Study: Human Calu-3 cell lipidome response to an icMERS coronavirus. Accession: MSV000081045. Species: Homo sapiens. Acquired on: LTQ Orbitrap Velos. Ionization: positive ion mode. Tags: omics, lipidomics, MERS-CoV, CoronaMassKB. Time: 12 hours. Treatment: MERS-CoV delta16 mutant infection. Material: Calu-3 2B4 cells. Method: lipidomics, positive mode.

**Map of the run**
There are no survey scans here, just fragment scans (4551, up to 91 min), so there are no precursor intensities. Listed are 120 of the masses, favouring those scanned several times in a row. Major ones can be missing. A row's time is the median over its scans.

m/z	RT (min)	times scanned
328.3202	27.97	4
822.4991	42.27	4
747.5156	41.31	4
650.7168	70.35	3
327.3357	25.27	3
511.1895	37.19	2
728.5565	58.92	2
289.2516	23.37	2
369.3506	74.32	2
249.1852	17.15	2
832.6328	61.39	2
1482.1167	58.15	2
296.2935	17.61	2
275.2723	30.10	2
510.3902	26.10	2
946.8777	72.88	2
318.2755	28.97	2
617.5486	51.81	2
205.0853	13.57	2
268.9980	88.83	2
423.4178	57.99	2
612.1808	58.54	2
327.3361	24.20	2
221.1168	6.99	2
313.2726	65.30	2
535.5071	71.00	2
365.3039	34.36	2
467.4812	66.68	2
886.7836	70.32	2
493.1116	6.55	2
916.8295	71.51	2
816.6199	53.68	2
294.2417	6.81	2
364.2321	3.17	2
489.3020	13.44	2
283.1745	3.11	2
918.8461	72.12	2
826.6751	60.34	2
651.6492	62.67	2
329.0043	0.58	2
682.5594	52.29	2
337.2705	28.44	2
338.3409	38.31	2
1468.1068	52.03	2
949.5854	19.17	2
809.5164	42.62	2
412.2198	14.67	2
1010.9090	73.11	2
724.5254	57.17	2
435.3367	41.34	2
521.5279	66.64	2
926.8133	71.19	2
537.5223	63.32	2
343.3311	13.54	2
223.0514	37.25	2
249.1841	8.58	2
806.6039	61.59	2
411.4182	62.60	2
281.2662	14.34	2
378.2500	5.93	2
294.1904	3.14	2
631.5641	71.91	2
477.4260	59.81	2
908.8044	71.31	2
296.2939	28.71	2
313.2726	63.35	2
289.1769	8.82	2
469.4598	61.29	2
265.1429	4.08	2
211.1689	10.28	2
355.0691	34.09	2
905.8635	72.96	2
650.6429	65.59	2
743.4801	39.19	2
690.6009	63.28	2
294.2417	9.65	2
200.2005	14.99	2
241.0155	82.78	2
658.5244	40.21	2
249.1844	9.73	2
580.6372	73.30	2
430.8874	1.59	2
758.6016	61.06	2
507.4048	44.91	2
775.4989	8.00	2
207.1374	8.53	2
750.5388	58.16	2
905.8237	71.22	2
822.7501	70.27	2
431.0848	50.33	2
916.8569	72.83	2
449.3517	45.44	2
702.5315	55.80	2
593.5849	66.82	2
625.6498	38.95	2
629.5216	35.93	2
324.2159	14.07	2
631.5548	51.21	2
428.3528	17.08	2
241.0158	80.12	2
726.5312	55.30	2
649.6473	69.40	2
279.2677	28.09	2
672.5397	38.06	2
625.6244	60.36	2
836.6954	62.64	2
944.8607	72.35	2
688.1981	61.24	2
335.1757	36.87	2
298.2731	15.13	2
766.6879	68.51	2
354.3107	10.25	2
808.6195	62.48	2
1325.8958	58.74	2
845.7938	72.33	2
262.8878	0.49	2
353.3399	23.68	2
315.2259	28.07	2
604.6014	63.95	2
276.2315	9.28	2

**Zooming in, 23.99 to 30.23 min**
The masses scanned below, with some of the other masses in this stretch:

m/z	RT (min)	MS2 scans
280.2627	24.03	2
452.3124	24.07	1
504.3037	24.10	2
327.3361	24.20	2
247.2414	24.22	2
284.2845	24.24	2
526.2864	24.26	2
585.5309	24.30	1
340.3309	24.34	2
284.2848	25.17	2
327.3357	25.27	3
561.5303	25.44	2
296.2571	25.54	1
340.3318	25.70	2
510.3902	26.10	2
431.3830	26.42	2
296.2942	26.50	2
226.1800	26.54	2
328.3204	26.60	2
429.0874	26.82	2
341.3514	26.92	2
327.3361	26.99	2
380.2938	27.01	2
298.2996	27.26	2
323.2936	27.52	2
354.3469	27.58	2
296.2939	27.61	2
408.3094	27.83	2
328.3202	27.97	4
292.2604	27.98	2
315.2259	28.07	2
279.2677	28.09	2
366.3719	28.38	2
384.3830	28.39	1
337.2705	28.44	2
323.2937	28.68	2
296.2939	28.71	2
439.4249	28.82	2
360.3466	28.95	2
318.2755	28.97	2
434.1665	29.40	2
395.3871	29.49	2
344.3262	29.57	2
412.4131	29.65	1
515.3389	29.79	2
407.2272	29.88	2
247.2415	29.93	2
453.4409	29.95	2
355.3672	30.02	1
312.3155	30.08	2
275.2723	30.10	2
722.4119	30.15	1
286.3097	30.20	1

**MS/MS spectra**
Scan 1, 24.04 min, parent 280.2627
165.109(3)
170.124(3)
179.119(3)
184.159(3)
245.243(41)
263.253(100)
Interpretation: Composition C18H34NO+; not identified further. A better scan would help confirm this. Some main peaks are unassigned, so the spectrum may be mixed.

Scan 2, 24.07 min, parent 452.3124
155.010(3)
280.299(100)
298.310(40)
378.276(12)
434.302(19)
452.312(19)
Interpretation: Tentatively the lipid LPE O-17:1 (C22H46NO6P, [M+H]+). (p = 0.64).
Fragment ions: 280.299 = C19H38N+; 298.310 = C19H40NO+; 378.276 = C19H41NO4P+ (loss of C3H6O2); 434.302 = C22H45NO5P+ (loss of H2O); 452.312 = C22H47NO6P+ precursor

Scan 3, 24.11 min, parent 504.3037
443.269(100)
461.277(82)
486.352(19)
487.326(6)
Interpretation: Composition C23H48NNaO7P+; not identified further. A better scan would help confirm this. Some main peaks are unassigned, so the spectrum may be mixed.

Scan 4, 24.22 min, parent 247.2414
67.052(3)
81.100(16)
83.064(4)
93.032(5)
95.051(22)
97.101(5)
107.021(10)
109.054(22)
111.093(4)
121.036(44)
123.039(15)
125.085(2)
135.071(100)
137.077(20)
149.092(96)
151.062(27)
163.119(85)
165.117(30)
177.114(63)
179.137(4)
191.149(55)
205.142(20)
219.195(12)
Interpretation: Composition C18H31+; not identified further. A better scan would help confirm this. Some main peaks are unassigned, so the spectrum may be mixed.

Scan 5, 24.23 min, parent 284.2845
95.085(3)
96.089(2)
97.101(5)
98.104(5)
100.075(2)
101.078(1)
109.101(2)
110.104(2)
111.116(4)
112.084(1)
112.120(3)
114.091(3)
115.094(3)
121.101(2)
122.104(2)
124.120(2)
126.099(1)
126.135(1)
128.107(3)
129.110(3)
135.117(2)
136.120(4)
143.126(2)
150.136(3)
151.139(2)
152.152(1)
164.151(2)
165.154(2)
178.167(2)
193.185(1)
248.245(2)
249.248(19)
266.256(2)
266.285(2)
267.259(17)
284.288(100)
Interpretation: Losses from the precursor: NH3 to 267.259, H2O + NH3 to 249.248.

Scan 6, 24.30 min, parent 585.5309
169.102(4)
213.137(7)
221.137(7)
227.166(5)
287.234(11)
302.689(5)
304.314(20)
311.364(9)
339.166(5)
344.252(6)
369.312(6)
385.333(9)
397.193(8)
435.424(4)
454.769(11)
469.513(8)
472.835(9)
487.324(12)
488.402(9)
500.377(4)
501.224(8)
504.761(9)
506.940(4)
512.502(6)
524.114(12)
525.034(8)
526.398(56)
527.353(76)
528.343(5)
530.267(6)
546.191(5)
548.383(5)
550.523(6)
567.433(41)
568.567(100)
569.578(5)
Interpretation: Composition C36H70N2NaO2+; not identified further. This ion alone may not settle the call. Some main peaks are unassigned, so the spectrum may be mixed.

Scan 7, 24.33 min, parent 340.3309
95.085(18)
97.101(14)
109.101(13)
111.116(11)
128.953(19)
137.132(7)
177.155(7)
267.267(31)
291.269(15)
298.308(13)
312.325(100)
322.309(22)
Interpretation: Ranked ion formulas (unconfirmed): C20H42N3O+ 0.60. If right, neutral C20H41N3O, [M+H]+. Assuming C20H42N3O+: fragments: 267.267 C18H35O+, 137.132 C10H17+, 111.116 C8H15+, 109.101 C8H13+, 97.101 C7H13+, 95.085 C7H11+.

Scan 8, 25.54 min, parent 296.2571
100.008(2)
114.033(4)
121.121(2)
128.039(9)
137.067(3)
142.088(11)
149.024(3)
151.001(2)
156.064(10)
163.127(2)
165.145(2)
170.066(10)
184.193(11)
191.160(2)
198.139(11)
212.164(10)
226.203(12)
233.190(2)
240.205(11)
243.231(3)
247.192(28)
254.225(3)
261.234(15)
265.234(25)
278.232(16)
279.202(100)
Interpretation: Best ion formula, uncertain: C18H34NO2+.

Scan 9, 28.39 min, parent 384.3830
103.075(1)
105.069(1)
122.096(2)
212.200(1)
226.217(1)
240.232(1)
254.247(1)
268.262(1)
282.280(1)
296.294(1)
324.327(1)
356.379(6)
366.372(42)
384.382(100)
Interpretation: Best ion formula, uncertain: C24H50NO2+. (p = 0.86).
Fragment ions: 122.096 = C8H12N+; 366.372 = C24H48NO+ (loss of H2O); 384.382 = C24H50NO2+ precursor
Ranked candidates for C24H49NO2 [M+H]+: NAE 22:0, CCCCCCCCCCCCCCCCCCCCCC(=O)NCCO: 7%; CCCCCCNC(=O)CCCCCCCCCCC(O)CCCCCC (in silico): 6%; none of these: 87%

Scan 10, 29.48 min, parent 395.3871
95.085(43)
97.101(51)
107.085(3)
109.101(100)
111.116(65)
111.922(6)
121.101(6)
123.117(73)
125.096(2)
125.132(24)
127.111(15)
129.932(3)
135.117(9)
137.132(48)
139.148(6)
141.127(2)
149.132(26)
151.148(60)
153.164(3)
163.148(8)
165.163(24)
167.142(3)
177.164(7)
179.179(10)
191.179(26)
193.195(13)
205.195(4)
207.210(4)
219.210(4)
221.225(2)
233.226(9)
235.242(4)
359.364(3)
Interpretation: Ion C26H51O2+, likely [M+H]+ of C26H50O2; structure open. (p = 0.80).
Fragment ions: 95.085 = C7H11+; 97.101 = C7H13+; 109.101 = C8H13+; 111.116 = C8H15+; 121.101 = C9H13+; 123.117 = C9H15+; 125.132 = C9H17+; 127.111 = C8H15O+; 135.117 = C10H15+; 137.132 = C10H17+; 139.148 = C10H19+; 149.132 = C11H17+; 151.148 = C11H19+; 163.148 = C12H19+; 165.163 = C12H21+; 177.164 = C13H21+; 179.179 = C13H23+; 191.179 = C14H23+; 193.195 = C14H25+

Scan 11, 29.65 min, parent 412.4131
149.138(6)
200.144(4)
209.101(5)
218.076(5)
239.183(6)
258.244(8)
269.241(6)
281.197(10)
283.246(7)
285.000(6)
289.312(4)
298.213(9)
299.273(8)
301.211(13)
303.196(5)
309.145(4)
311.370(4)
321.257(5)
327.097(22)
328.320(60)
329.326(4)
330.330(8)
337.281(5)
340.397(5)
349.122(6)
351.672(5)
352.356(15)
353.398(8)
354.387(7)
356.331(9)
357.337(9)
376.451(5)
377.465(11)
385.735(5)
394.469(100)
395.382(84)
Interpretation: Best ion formula, uncertain: C26H54NO2+.

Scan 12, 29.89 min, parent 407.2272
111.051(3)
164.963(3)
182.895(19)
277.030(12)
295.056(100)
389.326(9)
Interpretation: Composition C20H39O4S2+; not identified further. A better scan would help confirm this. Some main peaks are unassigned, so the spectrum may be mixed.

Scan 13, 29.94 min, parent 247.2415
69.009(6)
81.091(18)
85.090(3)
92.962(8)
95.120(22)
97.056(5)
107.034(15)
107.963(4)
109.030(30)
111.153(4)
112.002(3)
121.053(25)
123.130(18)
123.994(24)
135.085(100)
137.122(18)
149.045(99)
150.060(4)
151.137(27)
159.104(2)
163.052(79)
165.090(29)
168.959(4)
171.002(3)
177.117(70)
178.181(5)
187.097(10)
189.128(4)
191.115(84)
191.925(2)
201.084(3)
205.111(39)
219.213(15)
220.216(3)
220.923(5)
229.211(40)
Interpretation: Composition C18H31+; not identified further. A better scan would help confirm this. Some main peaks are unassigned, so the spectrum may be mixed.

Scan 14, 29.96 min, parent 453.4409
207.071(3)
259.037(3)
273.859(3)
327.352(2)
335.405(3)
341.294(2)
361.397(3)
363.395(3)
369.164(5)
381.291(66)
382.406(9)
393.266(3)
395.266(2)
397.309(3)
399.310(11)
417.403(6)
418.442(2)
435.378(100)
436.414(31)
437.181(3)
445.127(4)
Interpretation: Best ion formula, uncertain: C28H57N2O2+. A better scan would help confirm this. Some main peaks are unassigned, so the spectrum may be mixed.

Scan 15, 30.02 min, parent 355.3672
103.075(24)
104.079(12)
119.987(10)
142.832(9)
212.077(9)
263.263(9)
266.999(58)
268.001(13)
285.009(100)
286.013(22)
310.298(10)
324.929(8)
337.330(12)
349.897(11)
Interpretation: Reads as siloxane background ion. (p = 0.95)

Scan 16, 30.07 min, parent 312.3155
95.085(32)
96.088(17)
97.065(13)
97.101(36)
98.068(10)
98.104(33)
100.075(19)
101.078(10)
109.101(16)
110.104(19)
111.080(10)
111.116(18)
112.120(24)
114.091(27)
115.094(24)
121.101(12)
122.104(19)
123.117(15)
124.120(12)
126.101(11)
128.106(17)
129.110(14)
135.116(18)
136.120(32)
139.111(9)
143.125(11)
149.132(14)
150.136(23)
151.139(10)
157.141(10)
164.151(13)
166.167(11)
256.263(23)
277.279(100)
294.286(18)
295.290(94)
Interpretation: Losses from the precursor: NH3 to 295.290, H2O + NH3 to 277.279. By mass alone: 111.116 C8H15+, 109.101 C8H13+, 100.075 C5H10NO+, 97.101 C7H13+, 97.065 C6H9O+, 95.085 C7H11+.

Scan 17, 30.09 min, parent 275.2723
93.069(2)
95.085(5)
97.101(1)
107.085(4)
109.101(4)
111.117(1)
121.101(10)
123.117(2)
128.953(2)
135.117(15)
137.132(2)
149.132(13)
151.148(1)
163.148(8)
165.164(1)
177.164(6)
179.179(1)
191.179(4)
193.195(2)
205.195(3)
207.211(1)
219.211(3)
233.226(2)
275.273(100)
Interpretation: Composition C20H35+; not identified further. (p = 1.00).
Fragment ions: 93.069 = C7H9+; 95.085 = C7H11+; 97.101 = C7H13+; 107.085 = C8H11+; 109.101 = C8H13+; 111.117 = C8H15+; 121.101 = C9H13+; 123.117 = C9H15+; 135.117 = C10H15+; 137.132 = C10H17+; 149.132 = C11H17+; 151.148 = C11H19+; 163.148 = C12H19+; 165.164 = C12H21+; 177.164 = C13H21+ (loss of C7H14); 179.179 = C13H23+ (loss of C7H12); 191.179 = C14H23+ (loss of C6H12); 193.195 = C14H25+ (loss of C6H10); 205.195 = C15H25+ (loss of C5H10); 219.211 = C16H27+ (loss of C4H8); 233.226 = C17H29+ (loss of C3H6); 275.273 = C20H35+ precursor

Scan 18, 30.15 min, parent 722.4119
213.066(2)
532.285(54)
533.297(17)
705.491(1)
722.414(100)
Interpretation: Best ion formula, uncertain: C42H57N3NaO6+. A better scan would help confirm this.

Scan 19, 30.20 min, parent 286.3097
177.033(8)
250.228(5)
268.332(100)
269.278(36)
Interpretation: Best ion formula, uncertain: C18H40NO+.

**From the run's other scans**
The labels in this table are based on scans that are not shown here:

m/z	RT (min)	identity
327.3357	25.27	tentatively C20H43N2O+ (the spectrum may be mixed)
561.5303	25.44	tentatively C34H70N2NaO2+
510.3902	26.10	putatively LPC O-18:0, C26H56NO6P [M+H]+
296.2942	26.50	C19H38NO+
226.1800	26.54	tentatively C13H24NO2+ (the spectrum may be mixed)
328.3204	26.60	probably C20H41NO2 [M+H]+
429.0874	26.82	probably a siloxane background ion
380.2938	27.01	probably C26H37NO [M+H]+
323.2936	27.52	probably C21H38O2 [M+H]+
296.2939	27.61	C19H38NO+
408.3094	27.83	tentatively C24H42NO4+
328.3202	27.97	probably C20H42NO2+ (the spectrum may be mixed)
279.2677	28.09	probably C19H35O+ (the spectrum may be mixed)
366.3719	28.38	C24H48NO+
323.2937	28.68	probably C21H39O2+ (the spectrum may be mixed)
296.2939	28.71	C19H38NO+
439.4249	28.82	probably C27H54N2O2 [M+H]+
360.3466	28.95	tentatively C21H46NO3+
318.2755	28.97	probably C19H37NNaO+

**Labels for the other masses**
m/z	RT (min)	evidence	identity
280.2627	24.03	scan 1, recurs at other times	probably C18H34NO+ (the spectrum may be mixed) (perhaps background, or a peak's tail)
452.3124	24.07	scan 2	tentatively LPE O-17:1, C22H46NO6P [M+H]+
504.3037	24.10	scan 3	probably C23H48NNaO7P+ (the spectrum may be mixed)
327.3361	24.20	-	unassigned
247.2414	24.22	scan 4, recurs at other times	probably C18H31+ (the spectrum may be mixed) (perhaps background, or a peak's tail)
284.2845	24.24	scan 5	unassigned
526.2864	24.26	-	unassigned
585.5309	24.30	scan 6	probably C36H70N2NaO2+ (the spectrum may be mixed)
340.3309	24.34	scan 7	unassigned
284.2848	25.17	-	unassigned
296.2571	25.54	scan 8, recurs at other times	tentatively C18H34NO2+ (perhaps background, or a peak's tail)
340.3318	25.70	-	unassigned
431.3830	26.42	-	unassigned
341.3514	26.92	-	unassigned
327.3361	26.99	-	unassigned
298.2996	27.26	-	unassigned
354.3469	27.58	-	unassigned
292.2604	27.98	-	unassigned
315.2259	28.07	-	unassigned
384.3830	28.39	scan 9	tentatively C24H50NO2+
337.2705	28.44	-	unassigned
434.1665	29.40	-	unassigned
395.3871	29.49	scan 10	probably C26H50O2 [M+H]+
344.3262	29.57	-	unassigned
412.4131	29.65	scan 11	tentatively C26H54NO2+
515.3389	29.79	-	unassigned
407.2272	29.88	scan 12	probably C20H39O4S2+ (the spectrum may be mixed)
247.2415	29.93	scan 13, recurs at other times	probably C18H31+ (the spectrum may be mixed) (perhaps background, or a peak's tail)
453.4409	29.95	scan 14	tentatively C28H57N2O2+ (the spectrum may be mixed)
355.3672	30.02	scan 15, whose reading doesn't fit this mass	unassigned
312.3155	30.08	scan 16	unassigned
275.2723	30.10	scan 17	C20H35+
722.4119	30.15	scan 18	tentatively C42H57N3NaO6+
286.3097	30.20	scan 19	tentatively C18H40NO+